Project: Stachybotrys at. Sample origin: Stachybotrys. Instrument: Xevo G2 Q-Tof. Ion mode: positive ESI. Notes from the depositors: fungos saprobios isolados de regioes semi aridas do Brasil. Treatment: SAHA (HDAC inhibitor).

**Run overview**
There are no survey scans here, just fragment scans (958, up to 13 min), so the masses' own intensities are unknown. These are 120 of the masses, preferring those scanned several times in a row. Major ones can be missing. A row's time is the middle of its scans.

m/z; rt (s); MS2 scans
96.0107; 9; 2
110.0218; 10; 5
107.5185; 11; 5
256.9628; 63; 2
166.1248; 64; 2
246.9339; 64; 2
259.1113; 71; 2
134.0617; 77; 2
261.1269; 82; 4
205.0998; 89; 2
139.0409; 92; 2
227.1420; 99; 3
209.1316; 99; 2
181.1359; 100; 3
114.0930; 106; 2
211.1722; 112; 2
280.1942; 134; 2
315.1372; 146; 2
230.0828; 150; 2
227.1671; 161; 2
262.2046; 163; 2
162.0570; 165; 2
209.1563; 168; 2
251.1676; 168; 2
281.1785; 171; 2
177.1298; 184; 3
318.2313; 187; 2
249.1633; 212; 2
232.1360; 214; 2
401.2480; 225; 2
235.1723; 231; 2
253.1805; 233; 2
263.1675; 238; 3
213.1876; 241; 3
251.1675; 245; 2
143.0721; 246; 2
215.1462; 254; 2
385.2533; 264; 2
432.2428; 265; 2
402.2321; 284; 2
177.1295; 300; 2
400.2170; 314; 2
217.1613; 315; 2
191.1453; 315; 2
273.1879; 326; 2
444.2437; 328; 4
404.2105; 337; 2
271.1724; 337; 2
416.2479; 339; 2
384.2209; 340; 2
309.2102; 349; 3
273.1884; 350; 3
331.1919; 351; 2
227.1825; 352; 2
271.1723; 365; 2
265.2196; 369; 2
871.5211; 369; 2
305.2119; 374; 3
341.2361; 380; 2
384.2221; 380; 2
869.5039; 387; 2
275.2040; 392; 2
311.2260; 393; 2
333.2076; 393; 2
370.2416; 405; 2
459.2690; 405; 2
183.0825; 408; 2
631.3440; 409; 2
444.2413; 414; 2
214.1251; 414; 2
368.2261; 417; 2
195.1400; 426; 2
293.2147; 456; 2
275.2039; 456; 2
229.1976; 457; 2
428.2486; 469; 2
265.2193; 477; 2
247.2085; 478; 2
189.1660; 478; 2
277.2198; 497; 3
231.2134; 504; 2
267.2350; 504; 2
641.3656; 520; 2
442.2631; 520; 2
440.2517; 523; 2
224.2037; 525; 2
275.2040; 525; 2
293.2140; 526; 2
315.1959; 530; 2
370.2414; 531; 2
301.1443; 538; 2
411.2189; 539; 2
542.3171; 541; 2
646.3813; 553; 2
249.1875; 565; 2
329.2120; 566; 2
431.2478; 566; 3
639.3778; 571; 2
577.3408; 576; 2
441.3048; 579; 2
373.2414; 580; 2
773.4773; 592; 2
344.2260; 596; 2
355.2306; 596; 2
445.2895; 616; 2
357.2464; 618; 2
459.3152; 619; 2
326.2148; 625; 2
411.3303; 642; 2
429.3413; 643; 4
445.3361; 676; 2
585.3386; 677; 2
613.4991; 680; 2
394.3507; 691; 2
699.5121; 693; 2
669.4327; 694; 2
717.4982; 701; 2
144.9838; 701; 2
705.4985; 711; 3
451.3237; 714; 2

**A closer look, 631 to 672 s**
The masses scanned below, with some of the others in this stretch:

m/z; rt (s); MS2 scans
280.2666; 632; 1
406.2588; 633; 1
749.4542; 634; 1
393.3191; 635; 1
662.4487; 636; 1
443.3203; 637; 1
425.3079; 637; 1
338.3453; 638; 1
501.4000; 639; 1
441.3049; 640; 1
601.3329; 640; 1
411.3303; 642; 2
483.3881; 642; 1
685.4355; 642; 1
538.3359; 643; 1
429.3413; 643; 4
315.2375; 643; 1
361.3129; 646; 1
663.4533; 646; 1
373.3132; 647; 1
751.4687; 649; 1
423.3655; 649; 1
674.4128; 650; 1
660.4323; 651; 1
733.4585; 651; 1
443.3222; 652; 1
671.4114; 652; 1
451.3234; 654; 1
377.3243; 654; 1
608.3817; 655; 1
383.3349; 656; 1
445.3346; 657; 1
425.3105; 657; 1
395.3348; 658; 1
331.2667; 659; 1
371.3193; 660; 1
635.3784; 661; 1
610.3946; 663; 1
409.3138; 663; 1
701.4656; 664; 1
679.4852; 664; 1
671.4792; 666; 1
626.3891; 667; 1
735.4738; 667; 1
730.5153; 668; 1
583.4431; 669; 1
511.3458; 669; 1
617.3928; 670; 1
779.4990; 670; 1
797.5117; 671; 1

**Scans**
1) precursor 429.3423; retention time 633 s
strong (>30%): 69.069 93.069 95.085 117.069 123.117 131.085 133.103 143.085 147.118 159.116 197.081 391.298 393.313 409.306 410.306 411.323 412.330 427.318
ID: Tentative composition C28H45O3+.
Peak assignments:
  411.323 C28H43O2+
  393.313 C28H41O+
  159.116 C12H15+
  147.118 C11H15+
  143.085 C11H11+
  131.085 C10H11+
  123.117 C9H15+
  117.069 C9H9+
  95.085 C7H11+
  93.069 C7H9+
  69.069 C5H9+

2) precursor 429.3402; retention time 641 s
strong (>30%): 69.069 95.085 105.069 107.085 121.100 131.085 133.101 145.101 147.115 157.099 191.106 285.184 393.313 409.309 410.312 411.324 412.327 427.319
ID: C28H45O3+; most likely C28H44O3 as [M+H]+. No structure assigned. Class: Steroids and steroid derivatives.
Chance of each structure for C28H44O3 [M+H]+:
  Ergosterol peroxide, CC(C)C(C)C=CC(C)C1CCC2C1(C)CCC1C23C=CC2(CC(O)CCC12C)OO3 0.46
  Ananstrep C, CC(C)C(C)C=CC(C)C1CCC2C3=C(CCC21C)C1(C)CCC(O)CC12OC2C3O 0.08
  3beta,5alpha-dihydroxyergosta-7,22-dien-6-one, CC(C)C(C)C=CC(C)C1CCC2C3=CC(=O)C4(O)CC(O)CCC4(C)C3CCC21C 0.06
  CC(C)C(C)C=CC(C)C1CCC2C3=CC=C4CC(O)C(O)(O)CC4(C)C3CCC21C 0.04
  CC(C)C(C)C=CC(C)C1CCC2C3=CC(=O)C4CCCC(O)(O)C4(C)C3CCC21C 0.04
  something else 0.32
Peak assignments:
  411.324 C28H43O2+
  393.313 C28H41O+
  285.184 C19H25O2+
  191.106 C12H15O2+
  145.101 C11H13+
  131.085 C10H11+
  107.085 C8H11+
  105.069 C8H9+
  95.085 C7H11+
  69.069 C5H9+

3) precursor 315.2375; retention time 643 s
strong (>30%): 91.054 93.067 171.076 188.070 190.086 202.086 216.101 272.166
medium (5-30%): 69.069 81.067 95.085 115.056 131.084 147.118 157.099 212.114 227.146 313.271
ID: Low-mass fragments fit 95.085 C7H11+, 91.054 C7H7+, 69.069 C5H9+. Often a marker: 91.054 (benzyl or tropylium); isomers are possible.

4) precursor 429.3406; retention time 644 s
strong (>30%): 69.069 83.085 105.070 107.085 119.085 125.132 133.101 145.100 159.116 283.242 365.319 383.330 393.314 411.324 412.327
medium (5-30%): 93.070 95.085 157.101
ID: Ion formula C28H45O3+; adduct and structure open.
Chance of each structure for C28H44O3 [M+H]+:
  Ergosterol peroxide, CC(C)C(C)C=CC(C)C1CCC2C1(C)CCC1C23C=CC2(CC(O)CCC12C)OO3 0.06
  3beta,5alpha-dihydroxyergosta-7,22-dien-6-one, CC(C)C(C)C=CC(C)C1CCC2C3=CC(=O)C4(O)CC(O)CCC4(C)C3CCC21C 0.05
  something else 0.89
Peak assignments:
  411.324 C28H43O2+
  393.314 C28H41O+
  383.330 C27H43O+
  365.319 C27H41+
  283.242 C21H31+
  159.116 C12H15+
  157.101 C12H13+
  145.100 C11H13+
  125.132 C9H17+
  119.085 C9H11+
  107.085 C8H11+
  105.070 C8H9+
  95.085 C7H11+
  93.070 C7H9+
  83.085 C6H11+
  69.069 C5H9+

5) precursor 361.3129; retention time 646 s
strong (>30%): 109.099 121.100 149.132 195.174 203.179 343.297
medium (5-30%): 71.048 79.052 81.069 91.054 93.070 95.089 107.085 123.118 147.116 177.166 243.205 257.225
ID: Ion formula C24H41O2+; adduct and structure open.
Peak assignments:
  343.297 C24H39O+
  257.225 C19H29+
  203.179 C15H23+
  195.174 C13H23O+
  149.132 C11H17+
  147.116 C11H15+
  107.085 C8H11+
  93.070 C7H9+
  91.054 C7H7+
  81.069 C6H9+
  71.048 C4H7O+

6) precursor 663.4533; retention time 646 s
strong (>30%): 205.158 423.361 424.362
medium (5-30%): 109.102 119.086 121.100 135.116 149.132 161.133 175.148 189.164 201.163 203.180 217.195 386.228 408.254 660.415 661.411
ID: Ion formula C38H63O9+; adduct and structure open. Class: Prenol lipids.
Peak assignments:
  423.361 C30H47O+
  386.228 C20H34O7+•
  217.195 C16H25+
  205.158 C14H21O+
  203.180 C15H23+
  201.163 C15H21+
  189.164 C14H21+
  175.148 C13H19+
  161.133 C12H17+
  149.132 C11H17+
  135.116 C10H15+
  119.086 C9H11+
  109.102 C8H13+

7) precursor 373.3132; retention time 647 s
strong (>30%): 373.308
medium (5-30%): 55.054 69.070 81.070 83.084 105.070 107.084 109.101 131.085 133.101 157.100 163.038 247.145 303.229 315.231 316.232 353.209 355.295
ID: Tentative composition C25H41O2+.
Peak assignments:
  373.308 precursor
  315.231 C21H31O2+
  157.100 C12H13+
  131.085 C10H11+
  109.101 C8H13+
  107.084 C8H11+
  105.070 C8H9+
  81.070 C6H9+
  69.070 C5H9+
  55.054 C4H7+

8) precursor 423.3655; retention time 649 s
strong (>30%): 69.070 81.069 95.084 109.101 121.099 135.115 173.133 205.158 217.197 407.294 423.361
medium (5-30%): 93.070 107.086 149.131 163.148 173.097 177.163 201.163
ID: Tentative composition C30H47O+.
Peak assignments:
  423.361 precursor
  205.158 C14H21O+
  201.163 C15H21+
  177.163 C13H21+
  173.133 C13H17+
  173.097 C12H13O+
  163.148 C12H19+
  109.101 C8H13+
  107.086 C8H11+
  95.084 C7H11+
  93.070 C7H9+
  81.069 C6H9+
  69.070 C5H9+

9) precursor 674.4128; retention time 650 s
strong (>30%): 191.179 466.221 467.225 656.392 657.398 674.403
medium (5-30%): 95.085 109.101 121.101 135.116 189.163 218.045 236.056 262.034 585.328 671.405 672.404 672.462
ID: Losses from the precursor: H2O to 656.392. Low-mass fragments fit 135.116 C10H15+, 109.101 C8H13+, 95.085 C7H11+.

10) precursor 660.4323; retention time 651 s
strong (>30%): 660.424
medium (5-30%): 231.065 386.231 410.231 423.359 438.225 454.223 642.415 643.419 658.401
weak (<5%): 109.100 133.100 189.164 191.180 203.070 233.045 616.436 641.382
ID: Candidate ion formulas, none certain: C41H58NO6+ 0.14. Losses from the precursor: H2O to 642.415, CO2 to 616.436.

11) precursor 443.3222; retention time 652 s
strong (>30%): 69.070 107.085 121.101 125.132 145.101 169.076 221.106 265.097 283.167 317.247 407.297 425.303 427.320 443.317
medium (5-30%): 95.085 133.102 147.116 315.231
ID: C28H43O4+; most likely C28H42O4 as [M+H]+. No structure assigned. This scan alone may not settle the call.
Peak assignments:
  443.317 precursor
  425.303 C28H41O3+
  317.247 C21H33O2+
  315.231 C21H31O2+
  147.116 C11H15+
  145.101 C11H13+
  125.132 C9H17+
  107.085 C8H11+
  95.085 C7H11+
  69.070 C5H9+

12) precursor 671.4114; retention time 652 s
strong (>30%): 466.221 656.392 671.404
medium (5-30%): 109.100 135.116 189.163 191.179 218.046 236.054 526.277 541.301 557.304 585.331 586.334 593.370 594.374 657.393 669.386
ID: Low-mass fragments fit 135.116 C10H15+.

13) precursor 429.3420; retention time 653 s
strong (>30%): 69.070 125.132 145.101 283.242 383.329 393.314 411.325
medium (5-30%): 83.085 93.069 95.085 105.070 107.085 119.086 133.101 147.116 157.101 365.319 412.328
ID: Ion formula C28H45O3+; adduct and structure open.
Chance of each structure for C28H44O3 [M+H]+:
  Ergosterol peroxide, CC(C)C(C)C=CC(C)C1CCC2C1(C)CCC1C23C=CC2(CC(O)CCC12C)OO3 0.06
  3beta,5alpha-dihydroxyergosta-7,22-dien-6-one, CC(C)C(C)C=CC(C)C1CCC2C3=CC(=O)C4(O)CC(O)CCC4(C)C3CCC21C 0.05
  something else 0.89
Peak assignments:
  411.325 C28H43O2+
  393.314 C28H41O+
  383.329 C27H43O+
  365.319 C27H41+
  283.242 C21H31+
  157.101 C12H13+
  147.116 C11H15+
  145.101 C11H13+
  125.132 C9H17+
  119.086 C9H11+
  107.085 C8H11+
  105.070 C8H9+
  95.085 C7H11+
  93.069 C7H9+
  83.085 C6H11+
  69.070 C5H9+

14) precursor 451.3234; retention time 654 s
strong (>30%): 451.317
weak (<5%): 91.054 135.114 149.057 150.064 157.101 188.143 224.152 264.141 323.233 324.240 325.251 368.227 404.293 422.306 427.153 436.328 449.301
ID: Ion formula C28H44NaO3+; adduct and structure open. This ion alone may not settle the call.

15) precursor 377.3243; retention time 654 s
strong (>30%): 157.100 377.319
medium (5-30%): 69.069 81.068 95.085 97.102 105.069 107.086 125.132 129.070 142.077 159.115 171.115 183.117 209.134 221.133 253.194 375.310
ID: Tentative composition C28H41+. This scan alone may not settle the call.
Chance of each structure:
  5,6-Epoxyergosterol, CC(C)C(C)C=CC(C)C1CCC2C3=CC4OC45CC(O)CCC5(C)C3CCC21C as [M+H-2H2O]+ 0.06
  Cc1c2c(cc3c1CCC1(C)C3CCC1C(C)C=CC(C)C(C)C)CCC=C2 as [M+H]+ 0.05
  CC(C)C(C)C=CC(C)C1CCC2C3=C(C(O)CC21C)C1(C)CCC(O)CC1=CC3 as [M+H-2H2O]+ 0.03
  something else 0.86
Peak assignments:
  377.319 precursor
  253.194 C19H25+
  221.133 C17H17+
  183.117 C14H15+
  157.100 C12H13+
  142.077 C11H10+•
  129.070 C10H9+
  125.132 C9H17+
  107.086 C8H11+
  105.069 C8H9+
  97.102 C7H13+
  95.085 C7H11+
  69.069 C5H9+

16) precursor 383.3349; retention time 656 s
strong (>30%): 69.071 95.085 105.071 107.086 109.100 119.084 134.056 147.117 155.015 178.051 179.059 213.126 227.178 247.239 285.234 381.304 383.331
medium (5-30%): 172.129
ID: Tentative composition C27H43O+.

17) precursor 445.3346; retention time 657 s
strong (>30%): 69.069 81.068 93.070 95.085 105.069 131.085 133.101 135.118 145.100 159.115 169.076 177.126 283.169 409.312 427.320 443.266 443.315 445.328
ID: C28H45O4+; most likely C28H44O4 as [M+H]+. No structure assigned.
Chance of each structure for C28H44O4 [M+H]+:
  CC(C)C(C)C=CC(C)C1CCC2C1(C)CCC1C23OOC2(C=C3O)CC(O)CCC12C 0.07
  3beta,5alpha,9alpha-trihydroxyergosta-7,22-dien-6-one, CC(C)C(C)C=CC(C)C1CCC2C3=CC(=O)C4(O)CC(O)CCC4(C)C3(O)CCC21C 0.05
  something else 0.88
Peak assignments:
  445.328 precursor
  427.320 C28H43O3+
  409.312 C28H41O2+
  177.126 C12H17O+
  159.115 C12H15+
  145.100 C11H13+
  131.085 C10H11+
  105.069 C8H9+
  95.085 C7H11+
  93.070 C7H9+
  69.069 C5H9+

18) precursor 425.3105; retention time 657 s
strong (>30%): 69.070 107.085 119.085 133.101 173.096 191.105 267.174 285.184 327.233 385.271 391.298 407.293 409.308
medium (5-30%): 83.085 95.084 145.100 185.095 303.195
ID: Tentative composition C28H41O3+.
Peak assignments:
  407.293 C28H39O2+
  385.271 C25H37O3+
  327.233 C22H31O2+
  303.195 C19H27O3+
  285.184 C19H25O2+
  267.174 C19H23O+
  191.105 C12H15O2+
  185.095 C13H13O+
  173.096 C12H13O+
  145.100 C11H13+
  119.085 C9H11+
  107.085 C8H11+
  83.085 C6H11+
  69.070 C5H9+

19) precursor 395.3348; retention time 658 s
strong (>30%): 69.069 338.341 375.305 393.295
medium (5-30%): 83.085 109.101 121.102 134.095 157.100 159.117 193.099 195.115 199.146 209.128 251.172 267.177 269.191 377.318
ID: Tentative composition C28H43O+.

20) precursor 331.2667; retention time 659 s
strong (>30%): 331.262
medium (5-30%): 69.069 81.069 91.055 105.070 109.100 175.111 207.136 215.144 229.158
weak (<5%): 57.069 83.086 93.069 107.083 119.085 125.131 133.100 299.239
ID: C22H35O2+; most likely C22H34O2 as [M+H]+. No structure assigned.
Peak assignments:
  331.262 precursor
  229.158 C16H21O+
  215.144 C15H19O+
  175.111 C12H15O+
  125.131 C9H17+
  119.085 C9H11+
  105.070 C8H9+
  93.069 C7H9+
  91.055 C7H7+
  83.086 C6H11+
  81.069 C6H9+
  69.069 C5H9+
  57.069 C4H9+

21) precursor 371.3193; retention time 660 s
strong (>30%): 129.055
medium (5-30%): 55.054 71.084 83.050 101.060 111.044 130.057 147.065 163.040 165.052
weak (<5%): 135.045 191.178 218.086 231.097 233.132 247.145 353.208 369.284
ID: Tentative: Di(2-ethylhexyl) adipate (C22H42O4, [M+H]+), CCCCC(CC)COC(=O)CCCCC(=O)OCC(CC)CCCC, or a close isomer.
Peak assignments:
  147.065 C6H11O4+
  129.055 C6H9O3+
  111.044 C6H7O2+
  101.060 C5H9O2+
  83.050 C5H7O+
  71.084 C5H11+
  55.054 C4H7+

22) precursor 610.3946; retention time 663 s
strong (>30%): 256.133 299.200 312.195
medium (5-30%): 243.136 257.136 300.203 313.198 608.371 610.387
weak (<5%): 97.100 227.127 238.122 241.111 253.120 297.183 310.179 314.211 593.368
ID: Candidate ion formulas, none certain: C32H56N3O6S+ 0.15.

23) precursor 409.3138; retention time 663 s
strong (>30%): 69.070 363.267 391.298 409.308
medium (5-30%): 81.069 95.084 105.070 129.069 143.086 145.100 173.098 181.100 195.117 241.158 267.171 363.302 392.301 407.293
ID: Ion formula C28H41O2+; adduct and structure open.
Chance of each structure:
  Ganodermaside B, CC(C)C(C)C=CC(C)C1CC(O)C2=C3C=CC4=CC(=O)CCC4(C)C3CCC21C as [M+H]+ 0.06
  3beta,5alpha,9alpha-trihydroxyergosta-7,22-dien-6-one, CC(C)C(C)C=CC(C)C1CCC2C3=CC(=O)C4(O)CC(O)CCC4(C)C3(O)CCC21C as [M+H-2H2O]+ 0.05
  something else 0.89
Peak assignments:
  409.308 precursor
  391.298 C28H39O+
  363.302 C27H39+
  363.267 C26H35O+
  241.158 C17H21O+
  195.117 C15H15+
  181.100 C14H13+
  145.100 C11H13+
  143.086 C11H11+
  129.069 C10H9+
  105.070 C8H9+
  95.084 C7H11+
  81.069 C6H9+
  69.070 C5H9+

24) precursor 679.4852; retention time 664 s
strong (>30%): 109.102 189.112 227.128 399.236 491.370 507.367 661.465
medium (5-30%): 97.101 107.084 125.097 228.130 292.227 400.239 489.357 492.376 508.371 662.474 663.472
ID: Losses from the precursor: H2O to 661.465. Low-mass fragments fit 125.097 C8H13O+, 109.102 C8H13+, 97.101 C7H13+.

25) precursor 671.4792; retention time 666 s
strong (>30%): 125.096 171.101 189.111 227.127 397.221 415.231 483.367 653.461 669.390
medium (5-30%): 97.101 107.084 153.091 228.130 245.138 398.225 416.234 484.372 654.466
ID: Tentative composition C37H67O10+.
Peak assignments:
  653.461 C37H65O9+
  483.367 C28H51O6+
  415.231 C21H35O8+
  397.221 C21H33O7+
  245.138 C12H21O5+
  227.127 C12H19O4+
  189.111 C9H17O4+
  171.101 C9H15O3+
  153.091 C9H13O2+
  125.096 C8H13O+
  107.084 C8H11+
  97.101 C7H13+

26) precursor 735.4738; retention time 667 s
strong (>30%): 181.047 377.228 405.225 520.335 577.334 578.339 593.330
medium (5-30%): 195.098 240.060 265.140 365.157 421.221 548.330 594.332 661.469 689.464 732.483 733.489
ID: Losses from the precursor: C2H2O3 to 661.469.

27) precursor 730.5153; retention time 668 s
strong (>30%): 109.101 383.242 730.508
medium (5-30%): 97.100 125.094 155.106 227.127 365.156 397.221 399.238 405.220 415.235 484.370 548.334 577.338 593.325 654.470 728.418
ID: Low-mass fragments fit 109.101 C8H13+, 97.100 C7H13+.

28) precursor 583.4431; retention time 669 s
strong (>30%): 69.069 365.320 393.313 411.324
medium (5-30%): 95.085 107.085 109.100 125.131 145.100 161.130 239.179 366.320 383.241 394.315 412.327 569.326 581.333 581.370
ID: Low-mass fragments fit 125.131 C9H17+, 107.085 C8H11+, 95.085 C7H11+, 69.069 C5H9+.

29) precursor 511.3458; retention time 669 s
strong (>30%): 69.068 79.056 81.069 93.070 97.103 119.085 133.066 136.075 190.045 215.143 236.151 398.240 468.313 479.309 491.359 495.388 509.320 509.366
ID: Tentative composition C30H48NaO5+. This scan alone may not settle the call.

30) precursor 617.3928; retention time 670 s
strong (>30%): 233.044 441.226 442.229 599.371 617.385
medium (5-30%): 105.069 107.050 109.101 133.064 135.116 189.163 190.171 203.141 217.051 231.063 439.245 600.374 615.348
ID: Low-mass fragments fit 109.101 C8H13+.

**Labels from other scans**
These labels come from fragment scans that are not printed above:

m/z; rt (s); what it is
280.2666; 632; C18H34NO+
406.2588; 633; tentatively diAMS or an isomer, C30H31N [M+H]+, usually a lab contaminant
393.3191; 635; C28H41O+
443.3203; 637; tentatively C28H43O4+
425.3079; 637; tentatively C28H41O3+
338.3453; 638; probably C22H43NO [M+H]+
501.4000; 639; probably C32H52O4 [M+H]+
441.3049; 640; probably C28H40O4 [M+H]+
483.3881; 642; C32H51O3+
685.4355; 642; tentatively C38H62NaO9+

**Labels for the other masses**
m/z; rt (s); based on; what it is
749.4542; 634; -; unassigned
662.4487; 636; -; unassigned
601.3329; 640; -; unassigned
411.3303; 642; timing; probably [M+H-H2O]+ of the molecule that gives 429.3413 (C28H44O3)
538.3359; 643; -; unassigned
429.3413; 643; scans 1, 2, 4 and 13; probably C28H44O3 [M+H]+
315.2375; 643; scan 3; unassigned
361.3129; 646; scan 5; C24H41O2+
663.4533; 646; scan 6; C38H63O9+
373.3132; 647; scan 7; tentatively C25H41O2+
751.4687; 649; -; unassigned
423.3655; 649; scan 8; tentatively C30H47O+
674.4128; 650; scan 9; unassigned
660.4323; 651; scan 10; unassigned
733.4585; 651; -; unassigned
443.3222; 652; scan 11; probably C28H42O4 [M+H]+
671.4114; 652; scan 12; unassigned
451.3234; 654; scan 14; probably C28H44NaO3+
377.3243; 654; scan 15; tentatively C28H41+
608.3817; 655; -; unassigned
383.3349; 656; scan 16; tentatively C27H43O+
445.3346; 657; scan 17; probably C28H44O4 [M+H]+
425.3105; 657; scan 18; tentatively C28H41O3+
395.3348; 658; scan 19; tentatively C28H43O+
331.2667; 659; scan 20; probably C22H34O2 [M+H]+
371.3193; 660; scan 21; tentatively Di(2-ethylhexyl) adipate or an isomer, C22H42O4 [M+H]+, usually a lab contaminant
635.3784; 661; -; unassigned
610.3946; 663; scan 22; unassigned
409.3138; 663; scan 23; C28H41O2+
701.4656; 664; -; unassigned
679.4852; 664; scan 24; unassigned
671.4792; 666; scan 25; tentatively C37H67O10+
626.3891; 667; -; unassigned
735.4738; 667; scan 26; unassigned
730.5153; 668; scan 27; unassigned
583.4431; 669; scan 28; unassigned
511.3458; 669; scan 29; tentatively C30H48NaO5+
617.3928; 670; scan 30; unassigned
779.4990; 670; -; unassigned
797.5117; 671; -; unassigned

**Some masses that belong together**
- At 643 s, 2 masses probably come from one molecule, C28H44O3: 429.3413 [M+H]+ and 411.3303 [M+H-H2O]+.